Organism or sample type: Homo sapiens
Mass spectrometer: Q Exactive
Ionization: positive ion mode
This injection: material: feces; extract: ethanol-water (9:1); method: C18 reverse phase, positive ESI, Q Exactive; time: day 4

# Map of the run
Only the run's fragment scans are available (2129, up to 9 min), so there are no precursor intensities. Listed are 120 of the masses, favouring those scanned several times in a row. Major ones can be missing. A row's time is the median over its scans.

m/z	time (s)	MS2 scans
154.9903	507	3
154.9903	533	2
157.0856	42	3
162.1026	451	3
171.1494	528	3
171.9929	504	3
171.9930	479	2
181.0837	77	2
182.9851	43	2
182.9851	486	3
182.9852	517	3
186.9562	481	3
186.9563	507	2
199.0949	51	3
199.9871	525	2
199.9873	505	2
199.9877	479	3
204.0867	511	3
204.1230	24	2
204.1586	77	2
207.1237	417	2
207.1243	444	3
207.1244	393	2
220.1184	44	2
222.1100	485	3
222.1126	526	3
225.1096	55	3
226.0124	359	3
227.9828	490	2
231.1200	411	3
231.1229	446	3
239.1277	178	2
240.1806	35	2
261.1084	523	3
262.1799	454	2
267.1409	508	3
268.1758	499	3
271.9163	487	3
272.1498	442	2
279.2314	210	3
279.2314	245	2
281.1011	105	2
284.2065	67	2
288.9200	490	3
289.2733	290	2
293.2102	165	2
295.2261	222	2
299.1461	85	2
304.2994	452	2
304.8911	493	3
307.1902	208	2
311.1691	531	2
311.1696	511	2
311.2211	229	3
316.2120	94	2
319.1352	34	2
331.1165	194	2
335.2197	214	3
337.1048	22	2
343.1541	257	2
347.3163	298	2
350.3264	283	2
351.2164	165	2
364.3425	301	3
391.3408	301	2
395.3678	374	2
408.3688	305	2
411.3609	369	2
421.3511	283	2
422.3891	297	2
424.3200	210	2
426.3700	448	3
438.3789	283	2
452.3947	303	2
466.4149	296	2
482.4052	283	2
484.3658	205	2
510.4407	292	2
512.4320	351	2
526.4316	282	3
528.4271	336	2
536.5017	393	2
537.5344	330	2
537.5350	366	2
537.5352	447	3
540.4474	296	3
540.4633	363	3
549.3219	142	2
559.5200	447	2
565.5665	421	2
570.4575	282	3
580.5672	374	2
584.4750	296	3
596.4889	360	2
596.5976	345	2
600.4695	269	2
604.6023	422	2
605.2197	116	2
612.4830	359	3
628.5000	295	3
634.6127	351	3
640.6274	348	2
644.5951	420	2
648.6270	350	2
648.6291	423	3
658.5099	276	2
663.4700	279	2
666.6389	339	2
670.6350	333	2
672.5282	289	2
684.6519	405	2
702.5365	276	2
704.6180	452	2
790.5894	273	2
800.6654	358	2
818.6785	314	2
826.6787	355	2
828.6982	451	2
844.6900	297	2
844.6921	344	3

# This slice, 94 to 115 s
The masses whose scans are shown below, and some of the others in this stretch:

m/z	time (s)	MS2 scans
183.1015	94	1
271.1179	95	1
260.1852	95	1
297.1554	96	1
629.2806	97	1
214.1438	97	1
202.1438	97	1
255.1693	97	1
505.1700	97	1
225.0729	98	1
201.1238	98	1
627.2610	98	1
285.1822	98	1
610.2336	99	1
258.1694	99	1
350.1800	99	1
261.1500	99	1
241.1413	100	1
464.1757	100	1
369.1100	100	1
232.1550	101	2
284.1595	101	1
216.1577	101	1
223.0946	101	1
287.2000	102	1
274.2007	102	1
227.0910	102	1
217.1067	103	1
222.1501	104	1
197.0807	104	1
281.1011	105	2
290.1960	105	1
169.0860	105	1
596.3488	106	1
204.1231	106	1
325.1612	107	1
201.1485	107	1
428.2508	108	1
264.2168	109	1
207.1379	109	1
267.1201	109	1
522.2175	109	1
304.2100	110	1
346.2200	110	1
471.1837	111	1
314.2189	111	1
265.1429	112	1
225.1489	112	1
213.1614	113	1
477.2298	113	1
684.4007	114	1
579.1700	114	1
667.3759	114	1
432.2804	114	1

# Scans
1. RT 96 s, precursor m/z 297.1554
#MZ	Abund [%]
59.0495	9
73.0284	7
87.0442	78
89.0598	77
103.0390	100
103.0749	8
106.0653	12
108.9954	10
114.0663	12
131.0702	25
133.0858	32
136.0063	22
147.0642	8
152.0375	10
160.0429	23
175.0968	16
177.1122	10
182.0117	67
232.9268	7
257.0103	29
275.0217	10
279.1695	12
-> Likely formula C12H24O8 ([M+H]+, ion C12H25O8+).
Peak formulas, by exact mass:
  59.0495 = C3H7O+
  73.0284 = C3H5O2+
  87.0442 = C4H7O2+
  89.0598 = C4H9O2+
  103.0390 = C4H7O3+
  103.0749 = C5H11O2+
  131.0702 = C6H11O3+
  133.0858 = C6H13O3+
  147.0642 = C6H11O4+
  175.0968 = C8H15O4+
  177.1122 = C8H17O4+

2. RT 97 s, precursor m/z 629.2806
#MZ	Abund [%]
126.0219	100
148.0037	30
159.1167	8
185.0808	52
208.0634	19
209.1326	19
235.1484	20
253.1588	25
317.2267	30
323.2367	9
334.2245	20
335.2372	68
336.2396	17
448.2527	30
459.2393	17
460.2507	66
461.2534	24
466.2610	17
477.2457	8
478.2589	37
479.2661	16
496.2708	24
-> Best ion formula, uncertain: C26H49N2O11S2+.
Peak formulas, by exact mass:
  126.0219 = C2H8NO3S+
  159.1167 = C12H15+
  185.0808 = C9H13O4+
  208.0634 = C7H14NO4S+
  460.2507 = C23H40O7S+•
  466.2610 = C25H40NO5S+
  479.2661 = C23H43O8S+

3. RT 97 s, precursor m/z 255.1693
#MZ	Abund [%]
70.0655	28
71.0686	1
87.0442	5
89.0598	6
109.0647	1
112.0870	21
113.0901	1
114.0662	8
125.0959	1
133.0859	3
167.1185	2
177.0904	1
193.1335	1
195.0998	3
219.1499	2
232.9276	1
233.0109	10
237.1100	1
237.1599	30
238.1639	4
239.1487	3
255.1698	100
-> Best ion formula, uncertain: C13H23N2O3+. This scan alone may not settle the call.
Peak formulas, by exact mass:
  70.0655 = C4H8N+
  87.0442 = C4H7O2+
  109.0647 = C7H9O+
  125.0959 = C8H13O+
  167.1185 = C9H15N2O+ loss of C4H8O2
  219.1499 = C13H19N2O+ loss of 2 H2O
  237.1599 = C13H21N2O2+ loss of H2O
  255.1698 = C13H23N2O3+ (precursor)

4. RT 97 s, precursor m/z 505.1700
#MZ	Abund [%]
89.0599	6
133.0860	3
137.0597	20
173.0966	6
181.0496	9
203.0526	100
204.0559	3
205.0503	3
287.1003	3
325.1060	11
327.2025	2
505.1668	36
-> [M+Na]+ of C23H30O11; a weak lead is Hovetrichoside A, COc1cc(C(CO)C(OC2OC(CO)C(O)C(O)C2O)c2ccc(O)c(OC)c2)ccc1O or something close to it. Class: Stilbenes.
Peak formulas, by exact mass:
  89.0599 = C4H9O2+
  137.0597 = C8H9O2+
  173.0966 = C12H13O+
  181.0496 = C9H9O4+
  203.0526 = C6H12NaO6+
  325.1060 = C17H18NaO5+
  505.1668 = C23H30NaO11+ (precursor)

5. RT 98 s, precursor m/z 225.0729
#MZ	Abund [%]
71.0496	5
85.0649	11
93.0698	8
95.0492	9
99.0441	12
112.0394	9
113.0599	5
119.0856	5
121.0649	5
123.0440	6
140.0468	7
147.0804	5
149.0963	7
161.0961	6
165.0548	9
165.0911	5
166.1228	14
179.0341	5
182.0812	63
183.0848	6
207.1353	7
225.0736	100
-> Best ion formula, uncertain: C9H14NaO5+. This scan alone may not settle the call.

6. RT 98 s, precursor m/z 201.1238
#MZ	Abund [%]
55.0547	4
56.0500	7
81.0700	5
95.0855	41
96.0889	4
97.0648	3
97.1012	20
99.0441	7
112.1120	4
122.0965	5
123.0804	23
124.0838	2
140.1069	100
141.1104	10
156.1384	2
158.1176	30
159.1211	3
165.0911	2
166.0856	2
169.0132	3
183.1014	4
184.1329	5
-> The ion is C9H17N2O3+. This scan alone may not settle the call.
Peak formulas, by exact mass:
  55.0547 = C4H7+
  56.0500 = C3H6N+
  81.0700 = C6H9+
  95.0855 = C7H11+
  97.1012 = C7H13+
  99.0441 = C5H7O2+
  122.0965 = C8H12N+ loss of CH5NO3
  123.0804 = C8H11O+ loss of CH6N2O2
  140.1069 = C8H14NO+ loss of CH3NO2
  158.1176 = C8H16NO2+ loss of HNCO

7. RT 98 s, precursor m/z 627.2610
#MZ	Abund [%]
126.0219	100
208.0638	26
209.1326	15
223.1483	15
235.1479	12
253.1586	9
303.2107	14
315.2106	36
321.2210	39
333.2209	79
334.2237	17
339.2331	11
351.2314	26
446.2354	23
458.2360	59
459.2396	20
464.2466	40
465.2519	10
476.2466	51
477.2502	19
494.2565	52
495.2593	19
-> Likely formula C26H43NO11S2 ([M+NH4]+, ion C26H47N2O11S2+).
Peak formulas, by exact mass:
  126.0219 = C2H8NO3S+
  208.0638 = C7H14NO4S+
  446.2354 = C25H36NO4S+
  476.2466 = C22H38NO10+
  494.2565 = C22H40NO11+

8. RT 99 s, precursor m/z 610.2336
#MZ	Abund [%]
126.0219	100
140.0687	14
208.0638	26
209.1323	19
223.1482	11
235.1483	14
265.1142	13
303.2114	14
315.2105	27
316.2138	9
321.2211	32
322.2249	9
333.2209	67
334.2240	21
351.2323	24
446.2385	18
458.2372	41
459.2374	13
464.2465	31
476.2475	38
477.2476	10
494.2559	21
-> Appears at about the same time as scan 7, and together they fit one molecule, C26H43NO11S2, as [M+NH4]+ there and [M+H]+ here. The ion is then C26H44NO11S2+.
Peak formulas, by exact mass:
  126.0219 = C2H8NO3S+
  208.0638 = C7H14NO4S+
  209.1323 = C16H17+
  223.1482 = C17H19+
  235.1483 = C18H19+
  303.2114 = C23H27+
  315.2105 = C24H27+
  321.2211 = C23H29O+
  333.2209 = C24H29O+
  351.2323 = C24H31O2+

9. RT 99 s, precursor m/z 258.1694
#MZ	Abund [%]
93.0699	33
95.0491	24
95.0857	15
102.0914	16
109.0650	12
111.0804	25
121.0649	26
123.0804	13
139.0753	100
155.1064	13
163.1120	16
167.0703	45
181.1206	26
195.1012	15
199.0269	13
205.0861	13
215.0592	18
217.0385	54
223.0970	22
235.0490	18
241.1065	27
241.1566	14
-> Likely formula C13H20O4 ([M+NH4]+, ion C13H24NO4+).
Peak formulas, by exact mass:
  93.0699 = C7H9+
  95.0491 = C6H7O+
  95.0857 = C7H11+
  109.0650 = C7H9O+
  111.0804 = C7H11O+
  121.0649 = C8H9O+
  123.0804 = C8H11O+
  139.0753 = C8H11O2+
  155.1064 = C9H15O2+
  163.1120 = C11H15O+
  195.1012 = C11H15O3+

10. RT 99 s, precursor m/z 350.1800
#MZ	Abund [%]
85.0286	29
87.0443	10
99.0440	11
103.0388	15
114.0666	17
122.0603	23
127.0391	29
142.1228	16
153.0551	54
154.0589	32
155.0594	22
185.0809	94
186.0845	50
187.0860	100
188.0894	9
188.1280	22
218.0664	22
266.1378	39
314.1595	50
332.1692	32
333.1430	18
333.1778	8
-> Mass differences fit H2O to 332.1692, 2 H2O to 314.1595, C6H10O5 to 188.1280. Small ions: 153.0551 C8H9O3+, 103.0388 C4H7O3+, 87.0443 C4H7O2+, 85.0286 C4H5O2+. No formula scored well. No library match.

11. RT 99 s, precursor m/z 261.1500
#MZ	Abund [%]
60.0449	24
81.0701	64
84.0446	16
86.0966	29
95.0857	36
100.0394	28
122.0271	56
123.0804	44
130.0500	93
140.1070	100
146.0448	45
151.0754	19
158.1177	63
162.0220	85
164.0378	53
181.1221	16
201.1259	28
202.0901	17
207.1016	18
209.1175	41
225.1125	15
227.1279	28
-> Small ions: 95.0857 C7H11+, 81.0701 C6H9+, 60.0449 C2H6NO+. No formula scored well. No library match.

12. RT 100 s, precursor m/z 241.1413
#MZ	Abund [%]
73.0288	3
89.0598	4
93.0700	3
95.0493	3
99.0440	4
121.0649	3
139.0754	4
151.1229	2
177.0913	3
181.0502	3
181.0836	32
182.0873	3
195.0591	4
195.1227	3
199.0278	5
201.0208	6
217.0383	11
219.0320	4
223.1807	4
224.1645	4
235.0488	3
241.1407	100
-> Comes out with scan 9, and together they fit one molecule, C13H20O4, as [M+NH4]+ there and [M+H]+ here. From this scan alone: Likely formula C11H22O4 ([M+Na]+, ion C11H22NaO4+). Another ion of the same compound would help confirm this.
Peak formulas, by exact mass:
  73.0288 = C3H5O2+
  89.0598 = C4H9O2+
  93.0700 = C7H9+
  95.0493 = C6H7O+
  99.0440 = C5H7O2+
  121.0649 = C8H9O+
  139.0754 = C8H11O2+
  181.0836 = C8H14NaO3+ loss of C3H8O
  241.1407 = C11H22NaO4+ (precursor)

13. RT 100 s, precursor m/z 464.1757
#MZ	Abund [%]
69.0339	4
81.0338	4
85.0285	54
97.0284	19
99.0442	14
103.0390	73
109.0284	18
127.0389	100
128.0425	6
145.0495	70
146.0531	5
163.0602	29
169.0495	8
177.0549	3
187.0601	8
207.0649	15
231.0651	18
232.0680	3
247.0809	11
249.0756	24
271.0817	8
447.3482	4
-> [M+NH4]+ of C19H26O12; a weak lead is COc1cc(OC2OC(COC(=O)CC(C)(O)CC(=O)O)C(O)C(O)C2O)ccc1O or something close to it.
Candidates for C19H26O12 [M+NH4]+, with the chance of each:
  COc1cc(OC2OC(COC(=O)CC(C)(O)CC(=O)O)C(O)C(O)C2O)ccc1O: 0.28
  something else: 0.72
Peak formulas, by exact mass:
  85.0285 = C4H5O2+
  97.0284 = C5H5O2+
  99.0442 = C5H7O2+
  103.0390 = C4H7O3+
  109.0284 = C6H5O2+
  127.0389 = C6H7O3+
  145.0495 = C6H9O4+
  163.0602 = C6H11O5+
  169.0495 = C8H9O4+
  187.0601 = C8H11O5+
  207.0649 = C11H11O4+
  231.0651 = C13H11O4+
  247.0809 = C10H15O7+
  249.0756 = C13H13O5+
  271.0817 = C12H15O7+

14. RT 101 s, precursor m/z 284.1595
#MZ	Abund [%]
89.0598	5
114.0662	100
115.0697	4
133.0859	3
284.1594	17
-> Formula candidates: C13H22N3O4+, score 0.38. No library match.

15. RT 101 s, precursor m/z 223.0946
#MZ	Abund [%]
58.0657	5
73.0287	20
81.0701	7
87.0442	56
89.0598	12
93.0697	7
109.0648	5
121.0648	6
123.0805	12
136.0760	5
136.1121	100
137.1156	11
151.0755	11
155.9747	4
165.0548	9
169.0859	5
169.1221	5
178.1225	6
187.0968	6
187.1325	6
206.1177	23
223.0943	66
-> The ion is C10H16NaO4+. This scan alone may not settle the call.

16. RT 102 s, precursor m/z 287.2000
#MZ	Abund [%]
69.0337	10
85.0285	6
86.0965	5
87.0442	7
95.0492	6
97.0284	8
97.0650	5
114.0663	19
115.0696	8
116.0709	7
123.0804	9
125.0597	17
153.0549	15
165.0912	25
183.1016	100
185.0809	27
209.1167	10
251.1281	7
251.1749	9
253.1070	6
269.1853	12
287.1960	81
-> Small ions: 87.0442 C4H7O2+, 86.0965 C5H12N+, 85.0285 C4H5O2+. No formula scored well. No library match.

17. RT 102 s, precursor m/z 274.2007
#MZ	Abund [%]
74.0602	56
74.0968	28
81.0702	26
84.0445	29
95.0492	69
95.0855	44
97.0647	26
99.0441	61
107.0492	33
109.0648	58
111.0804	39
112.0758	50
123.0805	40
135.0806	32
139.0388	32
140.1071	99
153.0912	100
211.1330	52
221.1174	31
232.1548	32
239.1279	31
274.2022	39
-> The ion is C14H28NO4+. This scan alone may not settle the call.
Peak formulas, by exact mass:
  81.0702 = C6H9+
  95.0492 = C6H7O+
  95.0855 = C7H11+
  97.0647 = C6H9O+
  99.0441 = C5H7O2+
  107.0492 = C7H7O+
  109.0648 = C7H9O+
  111.0804 = C7H11O+
  123.0805 = C8H11O+
  135.0806 = C9H11O+
  139.0388 = C7H7O3+
  211.1330 = C12H19O3+
  232.1548 = C11H22NO4+ loss of C3H6
  274.2022 = C14H28NO4+ (precursor)

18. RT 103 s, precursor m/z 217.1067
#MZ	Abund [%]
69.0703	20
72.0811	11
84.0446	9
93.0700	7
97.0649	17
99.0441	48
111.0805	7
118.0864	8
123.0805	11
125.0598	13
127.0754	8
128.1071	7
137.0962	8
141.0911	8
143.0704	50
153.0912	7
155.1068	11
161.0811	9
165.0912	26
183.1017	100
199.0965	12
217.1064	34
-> Likely formula C10H16O5 ([M+H]+, ion C10H17O5+).
Peak formulas, by exact mass:
  69.0703 = C5H9+
  93.0700 = C7H9+
  97.0649 = C6H9O+
  99.0441 = C5H7O2+
  111.0805 = C7H11O+
  123.0805 = C8H11O+ loss of C2H6O4
  125.0598 = C7H9O2+ loss of C3H8O3
  127.0754 = C7H11O2+ loss of C3H6O3
  137.0962 = C9H13O+ loss of CH4O4
  141.0911 = C8H13O2+ loss of C2H4O3
  143.0704 = C7H11O3+ loss of C3H6O2
  153.0912 = C9H13O2+ loss of CH2O2 + H2O
  155.1068 = C9H15O2+ loss of CH2O3
  161.0811 = C7H13O4+ loss of C3H4O
  199.0965 = C10H15O4+ loss of H2O
  217.1064 = C10H17O5+ (precursor)

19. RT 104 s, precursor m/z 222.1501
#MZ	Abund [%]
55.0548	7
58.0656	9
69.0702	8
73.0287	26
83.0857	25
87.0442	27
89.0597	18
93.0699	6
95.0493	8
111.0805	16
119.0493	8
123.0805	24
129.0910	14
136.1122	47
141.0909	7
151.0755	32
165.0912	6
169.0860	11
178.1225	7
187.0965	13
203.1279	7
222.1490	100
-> The ion is C13H20NO2+. This scan alone may not settle the call.
Peak formulas, by exact mass:
  55.0548 = C4H7+
  58.0656 = C3H8N+
  69.0702 = C5H9+
  73.0287 = C3H5O2+
  83.0857 = C6H11+
  87.0442 = C4H7O2+
  93.0699 = C7H9+
  95.0493 = C6H7O+
  111.0805 = C7H11O+
  119.0493 = C8H7O+
  123.0805 = C8H11O+ loss of C5H9NO
  129.0910 = C7H13O2+ loss of C6H7N
  136.1122 = C9H14N+ loss of C4H6O2
  141.0909 = C8H13O2+ loss of C5H7N
  151.0755 = C9H11O2+ loss of C4H9N
  165.0912 = C10H13O2+ loss of C3H7N
  178.1225 = C11H16NO+ loss of C2H4O
  222.1490 = C13H20NO2+ (precursor)

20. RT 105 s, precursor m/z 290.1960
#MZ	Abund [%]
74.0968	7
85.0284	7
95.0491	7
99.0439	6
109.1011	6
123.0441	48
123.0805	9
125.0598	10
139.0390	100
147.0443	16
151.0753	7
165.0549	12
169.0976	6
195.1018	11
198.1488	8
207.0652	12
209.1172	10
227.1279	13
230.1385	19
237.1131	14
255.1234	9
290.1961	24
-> Best ion formula, uncertain: C14H28NO5+. This scan alone may not settle the call.
Peak formulas, by exact mass:
  74.0968 = C4H12N+
  85.0284 = C4H5O2+
  95.0491 = C6H7O+
  99.0439 = C5H7O2+
  109.1011 = C8H13+
  123.0441 = C7H7O2+
  123.0805 = C8H11O+
  125.0598 = C7H9O2+
  139.0390 = C7H7O3+
  147.0443 = C9H7O2+
  151.0753 = C9H11O2+
  195.1018 = C11H15O3+
  198.1488 = C11H20NO2+ loss of C3H8O3
  209.1172 = C12H17O3+
  227.1279 = C12H19O4+
  230.1385 = C11H20NO4+ loss of C3H8O
  290.1961 = C14H28NO5+ (precursor)

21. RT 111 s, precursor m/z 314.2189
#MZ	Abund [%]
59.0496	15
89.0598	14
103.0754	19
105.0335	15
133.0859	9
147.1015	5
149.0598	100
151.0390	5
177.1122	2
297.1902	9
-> Likely hexaethylene glycol monomethyl ether, COCCOCCOCCOCCOCCOCCO (C13H28O7, [M+NH4]+). Class: Organooxygen compounds.
Candidates for C13H28O7 [M+NH4]+, with the chance of each:
  hexaethylene glycol monomethyl ether, COCCOCCOCCOCCOCCOCCO: 0.72
  something else: 0.28
Peak formulas, by exact mass:
  59.0496 = C3H7O+
  89.0598 = C4H9O2+
  103.0754 = C5H11O2+
  105.0335 = C7H5O+
  133.0859 = C6H13O3+
  147.1015 = C7H15O3+
  149.0598 = C9H9O2+
  297.1902 = C13H29O7+ loss of NH3

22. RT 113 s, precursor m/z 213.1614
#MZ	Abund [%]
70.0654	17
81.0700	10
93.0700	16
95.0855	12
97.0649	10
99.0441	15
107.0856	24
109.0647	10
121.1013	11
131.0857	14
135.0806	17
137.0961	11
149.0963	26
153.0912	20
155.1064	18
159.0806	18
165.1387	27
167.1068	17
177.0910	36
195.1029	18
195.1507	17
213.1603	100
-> The ion at 107.0856 would be the monomer if this is a proton-bound dimer. Mass differences fit H2O to 195.1507. Small ions: 165.1387 C10H17N2+, 121.1013 C9H13+, 107.0856 C8H11+, 95.0855 C7H11+, 93.0700 C7H9+, 81.0700 C6H9+, 70.0654 C4H8N+. Possible markers: 70.0654 (proline immonium). No formula scored well. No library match.

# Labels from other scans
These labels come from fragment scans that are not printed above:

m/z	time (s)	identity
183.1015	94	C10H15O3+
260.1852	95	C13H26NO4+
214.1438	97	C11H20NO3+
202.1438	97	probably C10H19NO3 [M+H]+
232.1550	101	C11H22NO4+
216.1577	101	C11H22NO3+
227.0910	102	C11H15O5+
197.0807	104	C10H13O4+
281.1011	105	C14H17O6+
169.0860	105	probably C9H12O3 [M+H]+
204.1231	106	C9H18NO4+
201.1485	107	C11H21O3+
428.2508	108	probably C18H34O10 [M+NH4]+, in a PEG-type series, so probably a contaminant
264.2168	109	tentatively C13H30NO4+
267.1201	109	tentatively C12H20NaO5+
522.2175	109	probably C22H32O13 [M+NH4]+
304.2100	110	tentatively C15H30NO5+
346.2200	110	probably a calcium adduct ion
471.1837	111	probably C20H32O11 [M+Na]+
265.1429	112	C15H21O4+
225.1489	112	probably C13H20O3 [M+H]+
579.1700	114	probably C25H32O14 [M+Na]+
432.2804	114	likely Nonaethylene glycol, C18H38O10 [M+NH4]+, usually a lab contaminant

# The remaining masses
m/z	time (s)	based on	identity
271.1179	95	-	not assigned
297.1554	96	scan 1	probably C12H24O8 [M+H]+
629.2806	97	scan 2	tentatively C26H49N2O11S2+
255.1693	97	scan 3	tentatively C13H23N2O3+
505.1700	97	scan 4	tentatively Hovetrichoside A or an isomer, C23H30O11 [M+Na]+
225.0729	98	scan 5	tentatively C9H14NaO5+
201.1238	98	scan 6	probably C9H17N2O3+
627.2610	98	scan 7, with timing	probably [M+NH4]+ of the molecule that gives 610.2336 (C26H43NO11S2)
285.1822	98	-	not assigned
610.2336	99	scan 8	probably C26H43NO11S2 [M+H]+
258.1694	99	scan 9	probably C13H20O4 [M+NH4]+
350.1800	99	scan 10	not assigned
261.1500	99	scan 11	not assigned
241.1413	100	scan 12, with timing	probably C11H22O4 [M+Na]+, though it may just be [M+H]+ of the molecule that gives 258.1694 (C13H20O4)
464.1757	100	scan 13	tentatively COc1cc(OC2OC(COC(=O)CC(C)(O)CC(=O)O)C(O)C(O)C2O)ccc1O or an isomer, C19H26O12 [M+NH4]+
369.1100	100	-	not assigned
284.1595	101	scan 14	not assigned
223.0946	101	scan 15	probably C10H16NaO4+
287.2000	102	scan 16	not assigned
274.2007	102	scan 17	probably C14H28NO4+
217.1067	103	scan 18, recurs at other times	probably C10H16O5 [M+H]+ (perhaps background, or a peak's tail)
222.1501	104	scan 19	probably C13H20NO2+
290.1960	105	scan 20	tentatively C14H28NO5+
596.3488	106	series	likely a PEG-type polymer or detergent, in a series with steps of C2H4O
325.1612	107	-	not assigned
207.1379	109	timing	probably [M+H-H2O]+ of the molecule that gives 225.1489 (C13H20O3)
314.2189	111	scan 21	likely hexaethylene glycol monomethyl ether, C13H28O7 [M+NH4]+, usually a lab contaminant
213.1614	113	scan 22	not assigned
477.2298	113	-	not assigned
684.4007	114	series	likely a PEG-type polymer or detergent, in a series with steps of C2H4O
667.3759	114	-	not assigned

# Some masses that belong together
- At 99 s, 2 masses probably come from one molecule, C26H43NO11S2: 610.2336 [M+H]+ and 627.2610 [M+NH4]+.
- At 112 s, 2 masses probably come from one molecule, C13H20O3: 225.1489 [M+H]+ and 207.1379 [M+H-H2O]+.